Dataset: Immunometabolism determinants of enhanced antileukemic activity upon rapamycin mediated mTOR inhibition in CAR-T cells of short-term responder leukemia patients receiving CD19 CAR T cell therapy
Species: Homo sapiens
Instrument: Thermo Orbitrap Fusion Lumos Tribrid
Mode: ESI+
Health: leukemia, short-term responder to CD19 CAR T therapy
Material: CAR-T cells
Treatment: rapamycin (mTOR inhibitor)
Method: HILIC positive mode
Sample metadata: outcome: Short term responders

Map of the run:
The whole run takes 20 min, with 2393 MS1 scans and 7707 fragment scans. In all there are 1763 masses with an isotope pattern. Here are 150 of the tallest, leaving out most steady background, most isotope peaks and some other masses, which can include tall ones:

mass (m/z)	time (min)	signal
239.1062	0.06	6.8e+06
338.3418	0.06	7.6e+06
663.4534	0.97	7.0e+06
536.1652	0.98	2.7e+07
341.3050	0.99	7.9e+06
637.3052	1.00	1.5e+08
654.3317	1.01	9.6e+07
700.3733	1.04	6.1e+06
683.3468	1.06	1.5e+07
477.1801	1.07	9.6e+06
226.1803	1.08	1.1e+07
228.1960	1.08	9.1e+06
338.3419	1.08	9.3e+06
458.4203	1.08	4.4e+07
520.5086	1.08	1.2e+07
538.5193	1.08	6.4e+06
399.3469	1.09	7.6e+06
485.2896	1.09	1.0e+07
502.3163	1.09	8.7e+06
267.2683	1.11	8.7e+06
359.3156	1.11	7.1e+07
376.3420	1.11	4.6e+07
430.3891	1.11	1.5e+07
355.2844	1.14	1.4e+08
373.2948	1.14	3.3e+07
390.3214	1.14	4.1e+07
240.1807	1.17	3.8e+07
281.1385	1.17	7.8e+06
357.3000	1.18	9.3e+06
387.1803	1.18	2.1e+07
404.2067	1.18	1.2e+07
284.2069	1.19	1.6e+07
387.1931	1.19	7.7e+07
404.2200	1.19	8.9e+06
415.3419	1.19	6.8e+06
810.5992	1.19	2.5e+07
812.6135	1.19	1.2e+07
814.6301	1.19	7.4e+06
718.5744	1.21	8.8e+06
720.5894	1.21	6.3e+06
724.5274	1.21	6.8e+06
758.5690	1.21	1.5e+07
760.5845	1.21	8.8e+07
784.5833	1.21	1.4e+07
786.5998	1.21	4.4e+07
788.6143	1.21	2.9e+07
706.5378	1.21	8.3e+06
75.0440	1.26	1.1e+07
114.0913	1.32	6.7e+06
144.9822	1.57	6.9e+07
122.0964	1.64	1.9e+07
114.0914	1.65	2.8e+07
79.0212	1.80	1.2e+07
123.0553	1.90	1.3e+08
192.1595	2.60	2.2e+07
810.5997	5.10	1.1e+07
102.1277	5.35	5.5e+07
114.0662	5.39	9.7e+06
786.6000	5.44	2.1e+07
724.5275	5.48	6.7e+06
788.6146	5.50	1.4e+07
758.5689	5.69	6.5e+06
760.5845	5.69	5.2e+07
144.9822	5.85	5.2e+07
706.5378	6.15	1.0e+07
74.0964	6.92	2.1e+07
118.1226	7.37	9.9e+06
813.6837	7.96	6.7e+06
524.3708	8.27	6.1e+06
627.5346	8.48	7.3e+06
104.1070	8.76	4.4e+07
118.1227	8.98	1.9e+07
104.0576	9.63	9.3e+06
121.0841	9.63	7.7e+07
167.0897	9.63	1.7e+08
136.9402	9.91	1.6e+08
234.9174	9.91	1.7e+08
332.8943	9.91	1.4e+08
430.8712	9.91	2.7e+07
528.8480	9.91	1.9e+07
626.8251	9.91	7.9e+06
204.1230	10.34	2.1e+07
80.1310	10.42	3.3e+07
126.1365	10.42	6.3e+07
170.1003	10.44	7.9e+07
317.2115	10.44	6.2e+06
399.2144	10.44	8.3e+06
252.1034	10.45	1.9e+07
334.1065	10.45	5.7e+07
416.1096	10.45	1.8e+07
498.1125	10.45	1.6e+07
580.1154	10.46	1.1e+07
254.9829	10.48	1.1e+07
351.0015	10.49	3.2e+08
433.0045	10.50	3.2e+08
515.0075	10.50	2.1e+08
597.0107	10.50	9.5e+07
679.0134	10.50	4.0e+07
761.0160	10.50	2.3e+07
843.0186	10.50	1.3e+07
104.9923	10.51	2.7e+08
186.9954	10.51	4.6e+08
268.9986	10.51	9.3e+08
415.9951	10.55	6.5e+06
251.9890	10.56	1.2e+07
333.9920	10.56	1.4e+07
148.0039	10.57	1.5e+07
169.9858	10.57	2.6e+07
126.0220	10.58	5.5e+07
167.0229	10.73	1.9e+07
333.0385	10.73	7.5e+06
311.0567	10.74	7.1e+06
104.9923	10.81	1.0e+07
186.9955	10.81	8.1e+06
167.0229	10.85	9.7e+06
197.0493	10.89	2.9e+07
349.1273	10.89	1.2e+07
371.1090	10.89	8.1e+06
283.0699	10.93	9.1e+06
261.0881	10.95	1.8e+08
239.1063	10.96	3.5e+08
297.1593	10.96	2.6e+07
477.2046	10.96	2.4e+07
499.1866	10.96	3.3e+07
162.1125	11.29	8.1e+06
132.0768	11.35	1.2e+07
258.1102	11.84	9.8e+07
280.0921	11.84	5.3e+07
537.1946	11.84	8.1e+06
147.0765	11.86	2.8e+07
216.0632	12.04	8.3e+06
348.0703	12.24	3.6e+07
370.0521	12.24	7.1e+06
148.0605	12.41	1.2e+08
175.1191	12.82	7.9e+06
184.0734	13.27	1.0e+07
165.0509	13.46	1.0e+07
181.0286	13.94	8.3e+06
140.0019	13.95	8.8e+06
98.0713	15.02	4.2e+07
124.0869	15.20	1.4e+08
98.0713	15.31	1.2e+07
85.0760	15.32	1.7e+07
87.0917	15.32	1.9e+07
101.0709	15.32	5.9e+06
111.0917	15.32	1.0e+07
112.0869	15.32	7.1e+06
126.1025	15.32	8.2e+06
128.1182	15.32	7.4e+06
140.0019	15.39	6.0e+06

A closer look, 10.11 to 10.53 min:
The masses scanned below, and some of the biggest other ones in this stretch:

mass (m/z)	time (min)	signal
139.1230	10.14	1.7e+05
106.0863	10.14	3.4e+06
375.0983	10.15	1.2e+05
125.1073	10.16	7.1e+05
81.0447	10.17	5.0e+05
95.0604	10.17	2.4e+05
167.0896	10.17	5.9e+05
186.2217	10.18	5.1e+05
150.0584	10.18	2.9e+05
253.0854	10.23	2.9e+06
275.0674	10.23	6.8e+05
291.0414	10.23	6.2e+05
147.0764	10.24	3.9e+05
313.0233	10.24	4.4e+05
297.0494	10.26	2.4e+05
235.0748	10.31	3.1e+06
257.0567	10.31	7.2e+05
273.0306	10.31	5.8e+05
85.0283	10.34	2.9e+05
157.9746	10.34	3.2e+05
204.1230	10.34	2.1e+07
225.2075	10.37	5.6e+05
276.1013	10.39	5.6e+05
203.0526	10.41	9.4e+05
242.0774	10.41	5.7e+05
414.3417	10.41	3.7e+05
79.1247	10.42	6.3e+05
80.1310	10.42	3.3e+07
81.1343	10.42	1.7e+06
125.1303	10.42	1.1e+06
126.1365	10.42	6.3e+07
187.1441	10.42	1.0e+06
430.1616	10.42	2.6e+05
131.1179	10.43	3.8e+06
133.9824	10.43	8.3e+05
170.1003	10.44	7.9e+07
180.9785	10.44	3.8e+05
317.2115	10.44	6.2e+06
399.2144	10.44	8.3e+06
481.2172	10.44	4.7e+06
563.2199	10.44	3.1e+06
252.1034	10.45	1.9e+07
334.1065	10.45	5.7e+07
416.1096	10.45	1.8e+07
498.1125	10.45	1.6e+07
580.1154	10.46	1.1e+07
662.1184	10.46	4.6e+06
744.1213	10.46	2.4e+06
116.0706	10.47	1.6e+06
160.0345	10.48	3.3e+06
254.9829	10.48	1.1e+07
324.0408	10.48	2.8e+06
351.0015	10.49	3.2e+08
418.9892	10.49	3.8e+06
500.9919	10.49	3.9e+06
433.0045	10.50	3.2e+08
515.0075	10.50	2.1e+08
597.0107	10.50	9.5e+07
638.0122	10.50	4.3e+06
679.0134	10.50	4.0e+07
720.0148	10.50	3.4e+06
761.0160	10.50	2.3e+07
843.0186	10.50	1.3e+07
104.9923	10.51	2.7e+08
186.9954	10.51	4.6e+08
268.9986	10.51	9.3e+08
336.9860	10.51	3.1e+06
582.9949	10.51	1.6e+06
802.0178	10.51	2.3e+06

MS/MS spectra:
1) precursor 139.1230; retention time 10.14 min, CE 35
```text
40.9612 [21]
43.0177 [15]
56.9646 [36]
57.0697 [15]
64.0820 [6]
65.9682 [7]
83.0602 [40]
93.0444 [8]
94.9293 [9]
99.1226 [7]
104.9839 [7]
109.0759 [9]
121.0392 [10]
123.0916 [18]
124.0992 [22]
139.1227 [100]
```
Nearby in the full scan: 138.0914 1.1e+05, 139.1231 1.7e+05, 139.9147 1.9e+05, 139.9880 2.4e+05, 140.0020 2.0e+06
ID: Ion formula probably C8H15N2+. The call may need more than this one scan.

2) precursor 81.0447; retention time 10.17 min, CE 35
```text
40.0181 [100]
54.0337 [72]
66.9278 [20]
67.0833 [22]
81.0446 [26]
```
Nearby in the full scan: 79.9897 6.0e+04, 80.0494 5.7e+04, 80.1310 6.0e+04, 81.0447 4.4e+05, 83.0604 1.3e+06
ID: Composition C4H5N2+; not identified further.
Peak formulas, by exact mass:
  40.0181 C2H2N+ (loss of C2H3N)
  54.0337 C3H4N+ (loss of HCN)
  81.0446 C4H5N2+ (precursor)

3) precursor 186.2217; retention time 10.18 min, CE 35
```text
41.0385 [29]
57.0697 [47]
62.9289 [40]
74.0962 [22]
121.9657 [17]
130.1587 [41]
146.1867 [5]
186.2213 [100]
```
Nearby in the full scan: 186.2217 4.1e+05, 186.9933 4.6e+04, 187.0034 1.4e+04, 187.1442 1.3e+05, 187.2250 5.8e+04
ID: Composition C12H28N+; not identified further. Likely class: Organonitrogen compounds.
Peak formulas, by exact mass:
  41.0385 C3H5+
  57.0697 C4H9+
  74.0962 C4H12N+
  130.1587 C8H20N+ (loss of C4H8)
  186.2213 C12H28N+ (precursor)

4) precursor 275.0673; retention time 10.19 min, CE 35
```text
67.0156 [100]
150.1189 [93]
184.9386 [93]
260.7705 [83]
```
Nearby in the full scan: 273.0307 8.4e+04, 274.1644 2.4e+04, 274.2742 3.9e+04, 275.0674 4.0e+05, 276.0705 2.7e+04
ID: Composition C8H16N2NaO5S+; not identified further. Another ion of the same compound would help confirm this. Some main peaks are unassigned, so the spectrum may be mixed.

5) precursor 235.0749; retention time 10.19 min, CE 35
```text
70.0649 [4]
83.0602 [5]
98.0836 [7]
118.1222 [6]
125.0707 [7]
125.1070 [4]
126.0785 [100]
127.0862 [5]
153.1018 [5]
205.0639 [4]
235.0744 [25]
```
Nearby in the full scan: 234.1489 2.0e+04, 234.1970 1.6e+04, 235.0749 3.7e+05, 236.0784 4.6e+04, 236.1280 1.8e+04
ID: Composition C8H15N2O4S+; not identified further. Another ion of the same compound would help confirm this.
Peak formulas, by exact mass:
  83.0602 C4H7N2+
  125.0707 C6H9N2O+
  125.1070 C7H13N2+
  127.0862 C6H11N2O+
  153.1018 C8H13N2O+ (loss of H2O3S)
  235.0744 C8H15N2O4S+ (precursor)

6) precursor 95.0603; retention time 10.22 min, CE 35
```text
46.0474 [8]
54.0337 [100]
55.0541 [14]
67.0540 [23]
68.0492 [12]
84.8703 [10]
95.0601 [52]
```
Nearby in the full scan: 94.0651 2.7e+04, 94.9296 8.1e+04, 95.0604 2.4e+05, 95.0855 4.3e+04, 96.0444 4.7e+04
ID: Composition C5H7N2+; not identified further. Possibly formed in the source.
Peak formulas, by exact mass:
  54.0337 C3H4N+ (loss of C2H3N)
  55.0541 C4H7+ (loss of CN2)
  68.0492 C4H6N+ (loss of HCN)
  95.0601 C5H7N2+ (precursor)

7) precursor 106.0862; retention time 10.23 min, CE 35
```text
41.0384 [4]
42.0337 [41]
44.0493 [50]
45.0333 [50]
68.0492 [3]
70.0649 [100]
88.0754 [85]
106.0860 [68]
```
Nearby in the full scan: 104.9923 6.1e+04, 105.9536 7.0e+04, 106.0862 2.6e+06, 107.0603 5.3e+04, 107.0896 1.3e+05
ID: [M+H]+ of Diethanolamine (C4H11NO2); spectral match. OCCNCCO Regioisomers cannot be ruled out by MS2. Belongs to Organic nitrogen compounds > Organonitrogen compounds.
Peak formulas, by exact mass:
  41.0384 C3H5+
  42.0337 C2H4N+
  44.0493 C2H6N+ (loss of C2H6O2)
  45.0333 C2H5O+ (loss of C2H7NO)
  70.0649 C4H8N+ (loss of 2 H2O)
  88.0754 C4H10NO+ (loss of H2O)
  106.0860 C4H12NO2+ (precursor)

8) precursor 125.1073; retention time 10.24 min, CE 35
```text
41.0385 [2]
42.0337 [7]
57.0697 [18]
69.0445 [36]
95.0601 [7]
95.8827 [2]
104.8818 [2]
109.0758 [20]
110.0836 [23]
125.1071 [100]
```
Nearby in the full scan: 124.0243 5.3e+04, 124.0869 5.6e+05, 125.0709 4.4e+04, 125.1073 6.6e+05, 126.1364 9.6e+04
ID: Composition C7H13N2+; not identified further. Likely class: Azoles.
Peak formulas, by exact mass:
  41.0385 C3H5+ (loss of C4H8N2)
  42.0337 C2H4N+ (loss of C5H9N)
  57.0697 C4H9+ (loss of C3H4N2)
  69.0445 C3H5N2+ (loss of C4H8)
  95.0601 C5H7N2+ (loss of C2H6)
  109.0758 C6H9N2+ (loss of CH4)
  125.1071 C7H13N2+ (precursor)

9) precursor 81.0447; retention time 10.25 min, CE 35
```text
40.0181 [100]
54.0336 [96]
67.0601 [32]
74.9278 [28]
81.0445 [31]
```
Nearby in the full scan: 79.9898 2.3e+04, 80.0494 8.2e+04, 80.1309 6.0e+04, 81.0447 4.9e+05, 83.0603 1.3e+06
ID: Composition C4H5N2+; not identified further.
Peak formulas, by exact mass:
  40.0181 C2H2N+ (loss of C2H3N)
  54.0336 C3H4N+ (loss of HCN)
  81.0445 C4H5N2+ (precursor)

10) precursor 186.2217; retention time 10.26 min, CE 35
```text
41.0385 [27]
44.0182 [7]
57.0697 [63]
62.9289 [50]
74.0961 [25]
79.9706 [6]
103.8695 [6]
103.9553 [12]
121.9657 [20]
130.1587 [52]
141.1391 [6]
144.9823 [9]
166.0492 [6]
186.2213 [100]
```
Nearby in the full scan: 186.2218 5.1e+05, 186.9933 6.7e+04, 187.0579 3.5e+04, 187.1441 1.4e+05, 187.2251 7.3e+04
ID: Composition C12H28N+; not identified further. Likely class: Organonitrogen compounds.
Peak formulas, by exact mass:
  41.0385 C3H5+
  57.0697 C4H9+
  74.0961 C4H12N+
  130.1587 C8H20N+ (loss of C4H8)
  186.2213 C12H28N+ (precursor)

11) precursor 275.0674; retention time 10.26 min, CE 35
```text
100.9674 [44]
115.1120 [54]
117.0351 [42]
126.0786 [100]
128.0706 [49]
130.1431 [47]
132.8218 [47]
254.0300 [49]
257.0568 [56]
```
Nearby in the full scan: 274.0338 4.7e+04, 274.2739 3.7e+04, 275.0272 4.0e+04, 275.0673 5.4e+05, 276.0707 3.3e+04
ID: C8H16N2NaO5S+; most likely C8H16N2O5S as [M+Na]+. No structure assigned. Likely class: Carboxylic acids and derivatives. Another ion of the same compound would help confirm this.
Peak formulas, by exact mass:
  100.9674 CH2NaO2S+
  115.1120 C7H15O+
  128.0706 C6H10NO2+
  257.0568 C8H14N2NaO4S+ (loss of H2O)

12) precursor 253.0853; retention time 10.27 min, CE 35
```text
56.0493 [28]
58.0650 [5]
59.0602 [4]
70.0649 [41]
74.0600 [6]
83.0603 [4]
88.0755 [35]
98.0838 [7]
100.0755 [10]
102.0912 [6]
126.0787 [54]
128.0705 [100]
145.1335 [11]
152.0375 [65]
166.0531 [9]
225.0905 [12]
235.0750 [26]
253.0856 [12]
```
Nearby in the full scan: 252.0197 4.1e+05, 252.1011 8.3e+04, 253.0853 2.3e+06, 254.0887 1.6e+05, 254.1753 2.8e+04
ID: Comes out with scan 11, and the two masses fit one molecule, C8H16N2O5S, as [M+Na]+ there and [M+H]+ here. That would make the ion C8H17N2O5S+.
Peak formulas, by exact mass:
  56.0493 C3H6N+
  58.0650 C3H8N+
  59.0602 C2H7N2+
  70.0649 C4H8N+
  74.0600 C3H8NO+
  88.0755 C4H10NO+
  100.0755 C5H10NO+
  102.0912 C5H12NO+
  128.0705 C6H10NO2+
  145.1335 C7H17N2O+
  152.0375 C4H10NO3S+
  166.0531 C5H12NO3S+ (loss of C3H5NO2)
  225.0905 C7H17N2O4S+ (loss of CO)
  235.0750 C8H15N2O4S+ (loss of H2O)
  253.0856 C8H17N2O5S+ (precursor)
Chance of each structure for C8H16N2O5S [M+H]+:
  O=C1CN(CCO)CCN1CCS(=O)(=O)O (in silico), p=0.09
  O=C1CN(CCS(=O)(=O)O)CCN1CCO (in silico), p=0.05
  none of these, p=0.86

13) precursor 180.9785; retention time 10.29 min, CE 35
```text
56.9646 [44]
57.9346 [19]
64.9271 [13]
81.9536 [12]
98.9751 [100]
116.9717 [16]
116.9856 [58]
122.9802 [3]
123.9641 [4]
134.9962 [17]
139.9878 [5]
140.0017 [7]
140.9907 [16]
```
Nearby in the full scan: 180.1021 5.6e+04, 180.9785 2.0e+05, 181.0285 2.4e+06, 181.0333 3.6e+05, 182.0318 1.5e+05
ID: Reads as inorganic or metal-containing ion. The spectrum may be mixed.

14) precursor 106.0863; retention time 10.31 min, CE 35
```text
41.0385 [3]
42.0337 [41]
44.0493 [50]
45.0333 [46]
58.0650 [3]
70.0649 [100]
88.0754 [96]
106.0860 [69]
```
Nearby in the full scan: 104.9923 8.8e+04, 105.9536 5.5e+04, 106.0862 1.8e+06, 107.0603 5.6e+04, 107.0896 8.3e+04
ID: Neutral formula C4H11NO2 ([M+H]+); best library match Diethanolamine, SMILES OCCNCCO. Compound class: Organic nitrogen compounds > Organonitrogen compounds.
Peak formulas, by exact mass:
  41.0385 C3H5+
  42.0337 C2H4N+
  44.0493 C2H6N+ (loss of C2H6O2)
  45.0333 C2H5O+ (loss of C2H7NO)
  70.0649 C4H8N+ (loss of 2 H2O)
  88.0754 C4H10NO+ (loss of H2O)
  106.0860 C4H12NO2+ (precursor)

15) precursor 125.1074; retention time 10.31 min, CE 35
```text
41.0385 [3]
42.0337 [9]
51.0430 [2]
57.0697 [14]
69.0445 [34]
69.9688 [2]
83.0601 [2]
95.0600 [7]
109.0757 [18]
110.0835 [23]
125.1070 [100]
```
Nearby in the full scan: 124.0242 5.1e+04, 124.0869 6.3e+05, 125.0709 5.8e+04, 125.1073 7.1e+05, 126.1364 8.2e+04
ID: Composition C7H13N2+; not identified further. Likely class: Azoles.
Peak formulas, by exact mass:
  41.0385 C3H5+ (loss of C4H8N2)
  42.0337 C2H4N+ (loss of C5H9N)
  57.0697 C4H9+ (loss of C3H4N2)
  69.0445 C3H5N2+ (loss of C4H8)
  83.0601 C4H7N2+ (loss of C3H6)
  95.0600 C5H7N2+ (loss of C2H6)
  109.0757 C6H9N2+ (loss of CH4)
  125.1070 C7H13N2+ (precursor)

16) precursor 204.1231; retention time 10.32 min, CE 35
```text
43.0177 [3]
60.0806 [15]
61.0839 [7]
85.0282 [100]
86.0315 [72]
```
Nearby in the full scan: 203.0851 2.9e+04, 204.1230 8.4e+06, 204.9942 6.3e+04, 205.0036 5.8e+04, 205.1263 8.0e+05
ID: Composition C9H18NO4+; not identified further. Likely class: Fatty Acyls.
Peak formulas, by exact mass:
  60.0806 C3H10N+
  85.0282 C4H5O2+

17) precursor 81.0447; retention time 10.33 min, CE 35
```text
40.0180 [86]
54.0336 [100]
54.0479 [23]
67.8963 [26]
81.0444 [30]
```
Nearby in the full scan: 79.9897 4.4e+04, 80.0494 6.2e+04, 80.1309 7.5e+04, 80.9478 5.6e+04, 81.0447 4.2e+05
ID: Composition C4H5N2+; not identified further.
Peak formulas, by exact mass:
  40.0180 C2H2N+ (loss of C2H3N)
  54.0336 C3H4N+ (loss of HCN)
  81.0444 C4H5N2+ (precursor)

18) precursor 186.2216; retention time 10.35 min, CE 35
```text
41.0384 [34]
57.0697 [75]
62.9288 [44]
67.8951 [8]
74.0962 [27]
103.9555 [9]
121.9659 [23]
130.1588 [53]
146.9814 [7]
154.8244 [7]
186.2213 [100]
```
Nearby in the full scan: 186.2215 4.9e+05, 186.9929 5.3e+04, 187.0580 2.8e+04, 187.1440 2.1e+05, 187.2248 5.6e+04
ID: Composition C12H28N+; not identified further. Likely class: Organonitrogen compounds.
Peak formulas, by exact mass:
  41.0384 C3H5+
  57.0697 C4H9+
  74.0962 C4H12N+
  130.1588 C8H20N+ (loss of C4H8)
  186.2213 C12H28N+ (precursor)

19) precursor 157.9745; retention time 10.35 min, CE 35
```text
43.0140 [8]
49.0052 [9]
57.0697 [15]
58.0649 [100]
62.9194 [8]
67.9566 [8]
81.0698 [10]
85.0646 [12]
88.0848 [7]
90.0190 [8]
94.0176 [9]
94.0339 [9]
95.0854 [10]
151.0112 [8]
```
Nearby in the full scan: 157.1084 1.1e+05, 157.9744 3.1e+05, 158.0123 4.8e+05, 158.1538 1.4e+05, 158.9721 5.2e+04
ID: Formula: undetermined. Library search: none. The spectrum may be mixed.

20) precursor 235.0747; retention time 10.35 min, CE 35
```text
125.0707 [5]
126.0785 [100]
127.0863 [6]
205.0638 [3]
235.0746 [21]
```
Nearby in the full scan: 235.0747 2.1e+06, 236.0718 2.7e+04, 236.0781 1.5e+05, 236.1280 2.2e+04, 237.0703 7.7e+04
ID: Composition C8H15N2O4S+; not identified further. Another ion of the same compound would help confirm this.
Peak formulas, by exact mass:
  125.0707 C6H9N2O+
  127.0863 C6H11N2O+
  235.0746 C8H15N2O4S+ (precursor)

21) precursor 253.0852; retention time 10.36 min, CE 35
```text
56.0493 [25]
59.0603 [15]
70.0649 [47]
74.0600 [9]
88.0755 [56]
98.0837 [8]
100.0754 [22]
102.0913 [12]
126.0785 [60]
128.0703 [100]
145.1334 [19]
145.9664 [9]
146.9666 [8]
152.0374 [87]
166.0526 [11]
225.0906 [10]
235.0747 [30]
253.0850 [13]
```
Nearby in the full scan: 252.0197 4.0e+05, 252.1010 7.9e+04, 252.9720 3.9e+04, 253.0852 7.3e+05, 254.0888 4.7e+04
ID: Appears at about the same time as scan 11, and the two masses fit one molecule, C8H16N2O5S, as [M+Na]+ there and [M+H]+ here. That would make the ion C8H17N2O5S+.
Peak formulas, by exact mass:
  56.0493 C3H6N+
  59.0603 C2H7N2+
  70.0649 C4H8N+
  74.0600 C3H8NO+
  88.0755 C4H10NO+
  100.0754 C5H10NO+
  102.0913 C5H12NO+
  128.0703 C6H10NO2+
  145.1334 C7H17N2O+
  152.0374 C4H10NO3S+
  166.0526 C5H12NO3S+ (loss of C3H5NO2)
  225.0906 C7H17N2O4S+ (loss of CO)
  235.0747 C8H15N2O4S+ (loss of H2O)
  253.0850 C8H17N2O5S+ (precursor)
Chance of each structure for C8H16N2O5S [M+H]+:
  O=C1CN(CCO)CCN1CCS(=O)(=O)O (in silico), p=0.09
  O=C1CN(CCS(=O)(=O)O)CCN1CCO (in silico), p=0.05
  none of these, p=0.86

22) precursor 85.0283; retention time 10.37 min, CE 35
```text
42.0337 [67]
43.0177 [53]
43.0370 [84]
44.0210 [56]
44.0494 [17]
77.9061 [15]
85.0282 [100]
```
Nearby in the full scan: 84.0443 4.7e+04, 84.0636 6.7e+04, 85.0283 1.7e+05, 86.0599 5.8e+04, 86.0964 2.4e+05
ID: Appears at about the same time as scan 16, which has this ion among its fragments, so it may be a piece broken off in the ion source. Going by this scan only: Composition C4H5O2+; not identified further. Another ion of the same compound would help confirm this. Some main peaks are unassigned, so the spectrum may be mixed.

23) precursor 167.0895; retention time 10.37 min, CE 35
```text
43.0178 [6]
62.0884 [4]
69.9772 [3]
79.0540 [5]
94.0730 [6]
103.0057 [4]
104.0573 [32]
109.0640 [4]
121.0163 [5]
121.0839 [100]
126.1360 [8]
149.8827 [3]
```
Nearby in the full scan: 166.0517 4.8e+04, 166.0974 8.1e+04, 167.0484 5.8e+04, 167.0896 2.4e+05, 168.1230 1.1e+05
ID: Precursor loses CH2O2 to 121.0839. Formula: undetermined. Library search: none.

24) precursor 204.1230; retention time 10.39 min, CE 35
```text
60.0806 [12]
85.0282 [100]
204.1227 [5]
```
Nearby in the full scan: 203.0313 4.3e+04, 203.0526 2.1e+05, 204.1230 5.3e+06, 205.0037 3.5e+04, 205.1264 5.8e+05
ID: [M+H]+, C9H17NO4, CC(=O)OC(CC(=O)[O-])C[N+](C)(C)C, Acetylcarnitine [level 2] In shorthand, CAR 2:0. Class: Lipids and lipid-like molecules / Fatty Acyls.
Peak formulas, by exact mass:
  60.0806 C3H10N+ protonated trimethylamine
  85.0282 C4H5O2+ acylcarnitine marker
  204.1227 C9H18NO4+ (precursor)

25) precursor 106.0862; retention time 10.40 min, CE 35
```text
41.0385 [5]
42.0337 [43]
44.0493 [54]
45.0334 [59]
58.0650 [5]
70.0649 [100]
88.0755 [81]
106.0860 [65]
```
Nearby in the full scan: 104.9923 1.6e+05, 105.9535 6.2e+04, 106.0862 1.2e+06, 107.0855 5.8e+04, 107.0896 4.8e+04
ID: C4H11NO2, seen as [M+H]+. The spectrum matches Diethanolamine, OCCNCCO (MSI level 2). Regioisomers cannot be ruled out by MS2. (Organic nitrogen compounds > Organonitrogen compounds).
Peak formulas, by exact mass:
  41.0385 C3H5+
  42.0337 C2H4N+
  44.0493 C2H6N+ (loss of C2H6O2)
  45.0334 C2H5O+ (loss of C2H7NO)
  70.0649 C4H8N+ (loss of 2 H2O)
  88.0755 C4H10NO+ (loss of H2O)
  106.0860 C4H12NO2+ (precursor)

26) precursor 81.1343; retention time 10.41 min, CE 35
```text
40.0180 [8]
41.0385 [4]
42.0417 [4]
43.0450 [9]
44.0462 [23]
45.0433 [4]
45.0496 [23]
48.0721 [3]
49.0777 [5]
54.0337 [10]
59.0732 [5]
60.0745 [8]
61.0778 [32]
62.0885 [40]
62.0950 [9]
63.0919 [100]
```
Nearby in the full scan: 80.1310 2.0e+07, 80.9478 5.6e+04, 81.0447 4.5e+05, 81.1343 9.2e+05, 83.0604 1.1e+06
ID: Formula: undetermined. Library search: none.

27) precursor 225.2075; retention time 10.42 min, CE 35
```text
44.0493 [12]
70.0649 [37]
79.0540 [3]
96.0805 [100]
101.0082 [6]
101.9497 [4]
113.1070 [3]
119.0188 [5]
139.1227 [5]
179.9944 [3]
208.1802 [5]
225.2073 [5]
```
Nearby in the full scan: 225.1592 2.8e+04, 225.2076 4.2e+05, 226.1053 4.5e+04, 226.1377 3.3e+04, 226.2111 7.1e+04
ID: C12H25N4+; most likely C12H24N4 as [M+H]+. No structure assigned.
Peak formulas, by exact mass:
  44.0493 C2H6N+
  70.0649 C4H8N+
  96.0805 C6H10N+
  139.1227 C8H15N2+ (loss of C4H10N2)
  208.1802 C12H22N3+ (loss of NH3)
  225.2073 C12H25N4+ (precursor)
Chance of each structure for C12H24N4 [M+H]+:
  CC1CC2NC(C)NC3NC(C)CC(N1)C23, p=0.18
  5,12-dimethyl-1,4,8,11-tetrazacyclotetradeca-4,11-diene, CC1=NCCNCCC(C)=NCCNCC1, p=0.08
  CC1CC2NC(C)CC3NC(C)CC(N1)N32, p=0.07
  none of these, p=0.67

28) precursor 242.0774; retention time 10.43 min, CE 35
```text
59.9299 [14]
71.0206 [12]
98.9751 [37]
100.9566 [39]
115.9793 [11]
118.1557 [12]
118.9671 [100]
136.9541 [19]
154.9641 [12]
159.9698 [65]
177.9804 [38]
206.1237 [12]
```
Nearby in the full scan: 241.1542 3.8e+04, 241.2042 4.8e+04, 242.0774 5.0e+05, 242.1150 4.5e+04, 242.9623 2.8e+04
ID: Reads as inorganic or metal-containing ion.

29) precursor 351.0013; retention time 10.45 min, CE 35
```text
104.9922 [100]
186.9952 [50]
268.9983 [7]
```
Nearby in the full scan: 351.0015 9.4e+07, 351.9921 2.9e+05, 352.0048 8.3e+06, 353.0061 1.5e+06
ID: Reads as salt cluster ion (C8H12O8Na5+).

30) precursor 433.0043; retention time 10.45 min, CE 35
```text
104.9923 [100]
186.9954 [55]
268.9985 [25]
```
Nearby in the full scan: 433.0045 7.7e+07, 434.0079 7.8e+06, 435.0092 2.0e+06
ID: Reads as salt cluster ion (C10H15O10Na6+).

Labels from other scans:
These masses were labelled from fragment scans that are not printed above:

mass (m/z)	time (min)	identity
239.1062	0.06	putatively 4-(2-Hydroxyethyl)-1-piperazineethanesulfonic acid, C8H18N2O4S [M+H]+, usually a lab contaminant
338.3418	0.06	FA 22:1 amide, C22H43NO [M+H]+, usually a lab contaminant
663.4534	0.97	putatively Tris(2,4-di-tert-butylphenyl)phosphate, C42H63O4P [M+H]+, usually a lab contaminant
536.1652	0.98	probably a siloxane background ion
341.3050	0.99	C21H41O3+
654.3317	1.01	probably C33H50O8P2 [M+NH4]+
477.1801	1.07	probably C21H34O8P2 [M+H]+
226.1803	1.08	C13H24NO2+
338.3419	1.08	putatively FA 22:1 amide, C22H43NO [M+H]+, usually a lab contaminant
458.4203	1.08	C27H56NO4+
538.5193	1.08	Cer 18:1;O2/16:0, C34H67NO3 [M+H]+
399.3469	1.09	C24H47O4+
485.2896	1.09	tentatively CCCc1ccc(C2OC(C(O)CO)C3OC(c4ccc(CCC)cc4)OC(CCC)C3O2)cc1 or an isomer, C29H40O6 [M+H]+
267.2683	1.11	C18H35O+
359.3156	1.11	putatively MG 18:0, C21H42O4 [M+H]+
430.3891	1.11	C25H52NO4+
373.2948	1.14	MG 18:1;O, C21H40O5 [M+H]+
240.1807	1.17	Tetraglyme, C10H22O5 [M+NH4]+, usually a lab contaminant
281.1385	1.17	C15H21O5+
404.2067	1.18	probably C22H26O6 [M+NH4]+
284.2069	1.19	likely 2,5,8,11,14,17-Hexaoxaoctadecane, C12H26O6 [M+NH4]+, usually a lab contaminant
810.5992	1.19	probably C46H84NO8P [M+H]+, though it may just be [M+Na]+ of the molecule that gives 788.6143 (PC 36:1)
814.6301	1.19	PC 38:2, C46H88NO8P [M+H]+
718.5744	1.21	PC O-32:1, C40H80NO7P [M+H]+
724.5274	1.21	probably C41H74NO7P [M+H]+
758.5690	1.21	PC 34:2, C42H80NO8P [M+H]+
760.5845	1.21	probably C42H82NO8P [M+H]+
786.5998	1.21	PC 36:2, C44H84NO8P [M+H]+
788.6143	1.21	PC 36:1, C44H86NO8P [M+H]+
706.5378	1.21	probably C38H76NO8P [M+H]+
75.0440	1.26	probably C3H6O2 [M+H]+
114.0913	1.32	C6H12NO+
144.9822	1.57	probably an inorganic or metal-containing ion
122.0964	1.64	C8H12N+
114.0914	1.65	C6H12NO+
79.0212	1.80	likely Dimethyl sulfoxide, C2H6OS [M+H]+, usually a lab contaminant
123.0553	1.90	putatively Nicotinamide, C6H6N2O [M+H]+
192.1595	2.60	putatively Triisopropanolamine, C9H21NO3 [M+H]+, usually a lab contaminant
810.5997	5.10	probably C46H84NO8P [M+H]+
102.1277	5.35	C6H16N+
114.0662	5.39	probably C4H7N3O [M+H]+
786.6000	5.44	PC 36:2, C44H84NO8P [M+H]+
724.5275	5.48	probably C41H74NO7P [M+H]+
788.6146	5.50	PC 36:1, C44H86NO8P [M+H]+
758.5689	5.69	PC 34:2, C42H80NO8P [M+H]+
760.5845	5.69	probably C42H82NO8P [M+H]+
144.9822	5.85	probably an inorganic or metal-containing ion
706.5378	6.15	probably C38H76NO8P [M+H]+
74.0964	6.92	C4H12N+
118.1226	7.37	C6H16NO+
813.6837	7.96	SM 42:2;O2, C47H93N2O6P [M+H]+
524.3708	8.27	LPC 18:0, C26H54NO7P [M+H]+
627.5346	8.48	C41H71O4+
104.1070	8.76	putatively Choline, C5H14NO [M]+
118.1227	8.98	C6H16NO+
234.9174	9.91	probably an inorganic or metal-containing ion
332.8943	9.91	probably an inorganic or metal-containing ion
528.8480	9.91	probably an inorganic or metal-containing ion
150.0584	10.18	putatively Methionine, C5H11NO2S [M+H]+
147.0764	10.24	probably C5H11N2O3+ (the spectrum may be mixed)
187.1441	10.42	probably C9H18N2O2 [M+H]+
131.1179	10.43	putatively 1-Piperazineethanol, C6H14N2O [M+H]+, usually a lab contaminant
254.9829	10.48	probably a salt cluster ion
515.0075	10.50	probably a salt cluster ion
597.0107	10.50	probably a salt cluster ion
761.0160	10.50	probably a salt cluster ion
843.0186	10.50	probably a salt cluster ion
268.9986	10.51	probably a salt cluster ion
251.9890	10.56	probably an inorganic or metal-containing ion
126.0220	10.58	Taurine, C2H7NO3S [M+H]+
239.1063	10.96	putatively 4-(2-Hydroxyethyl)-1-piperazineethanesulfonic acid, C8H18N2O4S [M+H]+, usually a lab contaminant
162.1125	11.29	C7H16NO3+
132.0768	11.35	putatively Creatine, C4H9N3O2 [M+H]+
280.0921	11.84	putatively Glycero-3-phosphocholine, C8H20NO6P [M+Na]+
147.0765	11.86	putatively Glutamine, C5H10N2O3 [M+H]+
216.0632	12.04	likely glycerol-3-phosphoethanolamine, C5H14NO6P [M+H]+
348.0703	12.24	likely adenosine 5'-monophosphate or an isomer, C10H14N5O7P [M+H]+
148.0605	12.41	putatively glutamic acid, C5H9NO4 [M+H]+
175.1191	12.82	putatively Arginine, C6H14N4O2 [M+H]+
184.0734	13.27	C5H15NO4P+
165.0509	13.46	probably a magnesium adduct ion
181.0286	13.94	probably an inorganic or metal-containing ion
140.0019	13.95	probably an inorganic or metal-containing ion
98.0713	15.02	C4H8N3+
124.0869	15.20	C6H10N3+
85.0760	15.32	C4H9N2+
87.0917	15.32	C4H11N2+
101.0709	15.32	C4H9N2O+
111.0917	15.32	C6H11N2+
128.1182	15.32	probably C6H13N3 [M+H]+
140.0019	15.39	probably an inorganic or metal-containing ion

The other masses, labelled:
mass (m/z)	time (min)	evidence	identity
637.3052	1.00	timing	probably [M+H]+ of the molecule that gives 654.3317 (C33H50O8P2)
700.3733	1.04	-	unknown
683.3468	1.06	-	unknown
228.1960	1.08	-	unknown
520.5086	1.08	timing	probably [M+H-H2O]+ of the molecule that gives 538.5193 (Cer 18:1;O2/16:0)
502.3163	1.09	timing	probably [M+NH4]+ of the molecule that gives 485.2896 (C29H40O6)
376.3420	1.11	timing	probably [M+NH4]+ of the molecule that gives 359.3156 (putatively MG 18:0)
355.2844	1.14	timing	probably [M+H-H2O]+ of the molecule that gives 373.2948 (MG 18:1;O)
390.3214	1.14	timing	probably [M+NH4]+ of the molecule that gives 373.2948 (MG 18:1;O)
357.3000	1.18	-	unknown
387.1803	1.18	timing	probably [M+H]+ of the molecule that gives 404.2067 (C22H26O6)
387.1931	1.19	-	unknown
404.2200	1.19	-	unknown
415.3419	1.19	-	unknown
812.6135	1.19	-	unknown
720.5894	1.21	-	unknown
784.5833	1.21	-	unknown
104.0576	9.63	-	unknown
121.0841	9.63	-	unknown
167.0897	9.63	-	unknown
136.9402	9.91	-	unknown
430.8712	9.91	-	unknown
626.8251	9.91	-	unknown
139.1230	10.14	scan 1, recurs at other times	tentatively C8H15N2+ (perhaps background, or a peak's tail)
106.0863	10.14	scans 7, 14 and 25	putatively Diethanolamine, C4H11NO2 [M+H]+, usually a lab contaminant
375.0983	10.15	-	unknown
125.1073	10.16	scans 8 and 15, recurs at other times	C7H13N2+ (perhaps background, or a peak's tail)
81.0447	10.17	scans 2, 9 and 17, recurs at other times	C4H5N2+ (perhaps background, or a peak's tail)
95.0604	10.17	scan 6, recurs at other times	C5H7N2+ (perhaps background, or a peak's tail)
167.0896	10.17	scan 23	unknown
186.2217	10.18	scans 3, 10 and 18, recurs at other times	C12H28N+ (perhaps background, or a peak's tail)
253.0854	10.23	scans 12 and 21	probably C8H16N2O5S [M+H]+
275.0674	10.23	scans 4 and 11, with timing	probably [M+Na]+ of the molecule that gives 253.0854 (C8H16N2O5S)
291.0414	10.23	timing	probably [M+K]+ of the molecule that gives 253.0854 (C8H16N2O5S)
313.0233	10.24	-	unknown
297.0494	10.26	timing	probably [M+2Na-H]+ of the molecule that gives 253.0854 (C8H16N2O5S)
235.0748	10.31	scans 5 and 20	probably C8H15N2O4S+, which with 257.0567 and 273.0306 fits [M+H]+ of C8H14N2O4S
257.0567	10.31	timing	probably [M+Na]+ of the molecule that gives 235.0748 (C8H14N2O4S)
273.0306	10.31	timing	probably [M+K]+ of the molecule that gives 235.0748 (C8H14N2O4S)
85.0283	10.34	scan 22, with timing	C4H5O2+, probably an in-source fragment of the molecule that gives 204.1230 (putatively Acetylcarnitine)
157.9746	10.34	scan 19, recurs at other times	unknown (perhaps background, or a peak's tail)
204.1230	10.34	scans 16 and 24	putatively Acetylcarnitine, C9H17NO4 [M+H]+
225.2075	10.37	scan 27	probably C12H24N4 [M+H]+
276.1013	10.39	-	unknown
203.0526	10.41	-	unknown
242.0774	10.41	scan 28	probably an inorganic or metal-containing ion
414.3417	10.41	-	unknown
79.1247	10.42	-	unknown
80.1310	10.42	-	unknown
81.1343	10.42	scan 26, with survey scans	probably an isotope peak of 80.1310
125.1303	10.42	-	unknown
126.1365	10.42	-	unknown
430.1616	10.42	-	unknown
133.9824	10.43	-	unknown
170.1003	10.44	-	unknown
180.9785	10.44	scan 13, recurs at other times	probably an inorganic or metal-containing ion (perhaps background, or a peak's tail)
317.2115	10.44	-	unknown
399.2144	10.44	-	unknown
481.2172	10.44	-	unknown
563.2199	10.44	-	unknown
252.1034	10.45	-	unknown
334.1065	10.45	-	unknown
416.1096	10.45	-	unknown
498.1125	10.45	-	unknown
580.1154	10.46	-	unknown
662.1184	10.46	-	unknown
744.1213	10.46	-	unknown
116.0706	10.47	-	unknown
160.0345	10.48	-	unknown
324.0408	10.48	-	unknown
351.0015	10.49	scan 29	probably a salt cluster ion
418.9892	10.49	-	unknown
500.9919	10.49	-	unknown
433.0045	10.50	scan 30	probably a salt cluster ion
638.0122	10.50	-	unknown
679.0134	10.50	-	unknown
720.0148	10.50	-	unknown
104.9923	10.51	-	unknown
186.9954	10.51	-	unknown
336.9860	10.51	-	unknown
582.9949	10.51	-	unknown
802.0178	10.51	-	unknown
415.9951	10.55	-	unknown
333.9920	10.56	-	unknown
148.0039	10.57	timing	probably [M+Na]+ of the molecule that gives 126.0220 (Taurine)
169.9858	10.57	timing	probably [M+2Na-H]+ of the molecule that gives 126.0220 (Taurine)
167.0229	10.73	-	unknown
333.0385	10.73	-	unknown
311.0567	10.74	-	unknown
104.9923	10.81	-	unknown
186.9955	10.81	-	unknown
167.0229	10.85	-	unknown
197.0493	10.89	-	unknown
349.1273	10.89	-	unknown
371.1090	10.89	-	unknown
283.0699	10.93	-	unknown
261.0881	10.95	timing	probably [M+Na]+ of the molecule that gives 239.1063 (C8H18N2O4S), usually a lab contaminant
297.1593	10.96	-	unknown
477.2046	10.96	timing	probably [2M+H]+ of the molecule that gives 239.1063 (C8H18N2O4S), usually a lab contaminant
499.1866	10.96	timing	probably [2M+Na]+ of the molecule that gives 239.1063 (C8H18N2O4S), usually a lab contaminant
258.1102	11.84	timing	probably [M+H]+ of the molecule that gives 280.0921 (putatively Glycero-3-phosphocholine)
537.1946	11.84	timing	probably [2M+Na]+ of the molecule that gives 280.0921 (putatively Glycero-3-phosphocholine)
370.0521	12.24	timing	probably [M+Na]+ of the molecule that gives 348.0703 (likely adenosine 5'-monophosphate or an isomer)
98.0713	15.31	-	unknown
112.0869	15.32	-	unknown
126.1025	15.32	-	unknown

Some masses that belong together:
- At 1.01 min, 2 masses probably come from one molecule, C33H50O8P2: 654.3317 [M+NH4]+ and 637.3052 [M+H]+.
- At 1.08 min, 2 masses probably come from one molecule, Cer 18:1;O2/16:0 (C34H67NO3): 538.5193 [M+H]+ and 520.5086 [M+H-H2O]+.
- At 1.09 min, 2 masses probably come from one molecule, tentatively CCCc1ccc(C2OC(C(O)CO)C3OC(c4ccc(CCC)cc4)OC(CCC)C3O2)cc1 or an isomer (C29H40O6): 485.2896 [M+H]+ and 502.3163 [M+NH4]+.
- At 1.11 min, 2 masses probably come from one molecule, putatively MG 18:0 (C21H42O4): 359.3156 [M+H]+ and 376.3420 [M+NH4]+.
- At 1.14 min, 3 masses probably come from one molecule, MG 18:1;O (C21H40O5): 373.2948 [M+H]+, 390.3214 [M+NH4]+ and 355.2844 [M+H-H2O]+.
- At 1.18 min, 2 masses probably come from one molecule, C22H26O6: 404.2067 [M+NH4]+ and 387.1803 [M+H]+.
- At 10.23 min, 4 masses probably come from one molecule, C8H16N2O5S: 253.0854 [M+H]+, 275.0674 [M+Na]+, 291.0414 [M+K]+ and 297.0494 [M+2Na-H]+.
- At 10.31 min, 3 masses probably come from one molecule, C8H14N2O4S: 235.0748 [M+H]+, 257.0567 [M+Na]+ and 273.0306 [M+K]+.
- At 10.34 min, 2 masses probably come from one molecule, putatively Acetylcarnitine (C9H17NO4): 204.1230 [M+H]+ and 85.0283 fragment.
- At 10.58 min, 3 masses probably come from one molecule, Taurine (C2H7NO3S): 126.0220 [M+H]+, 148.0039 [M+Na]+ and 169.9858 [M+2Na-H]+.
- At 10.96 min, 4 masses probably come from one molecule, putatively 4-(2-Hydroxyethyl)-1-piperazineethanesulfonic acid (C8H18N2O4S), usually a lab contaminant: 239.1063 [M+H]+, 261.0881 [M+Na]+, 477.2046 [2M+H]+ and 499.1866 [2M+Na]+.
- At 11.84 min, 3 masses probably come from one molecule, putatively Glycero-3-phosphocholine (C8H20NO6P): 280.0921 [M+Na]+, 258.1102 [M+H]+ and 537.1946 [2M+Na]+.
- At 12.24 min, 2 masses probably come from one molecule, likely adenosine 5'-monophosphate or an isomer (C10H14N5O7P): 348.0703 [M+H]+ and 370.0521 [M+Na]+.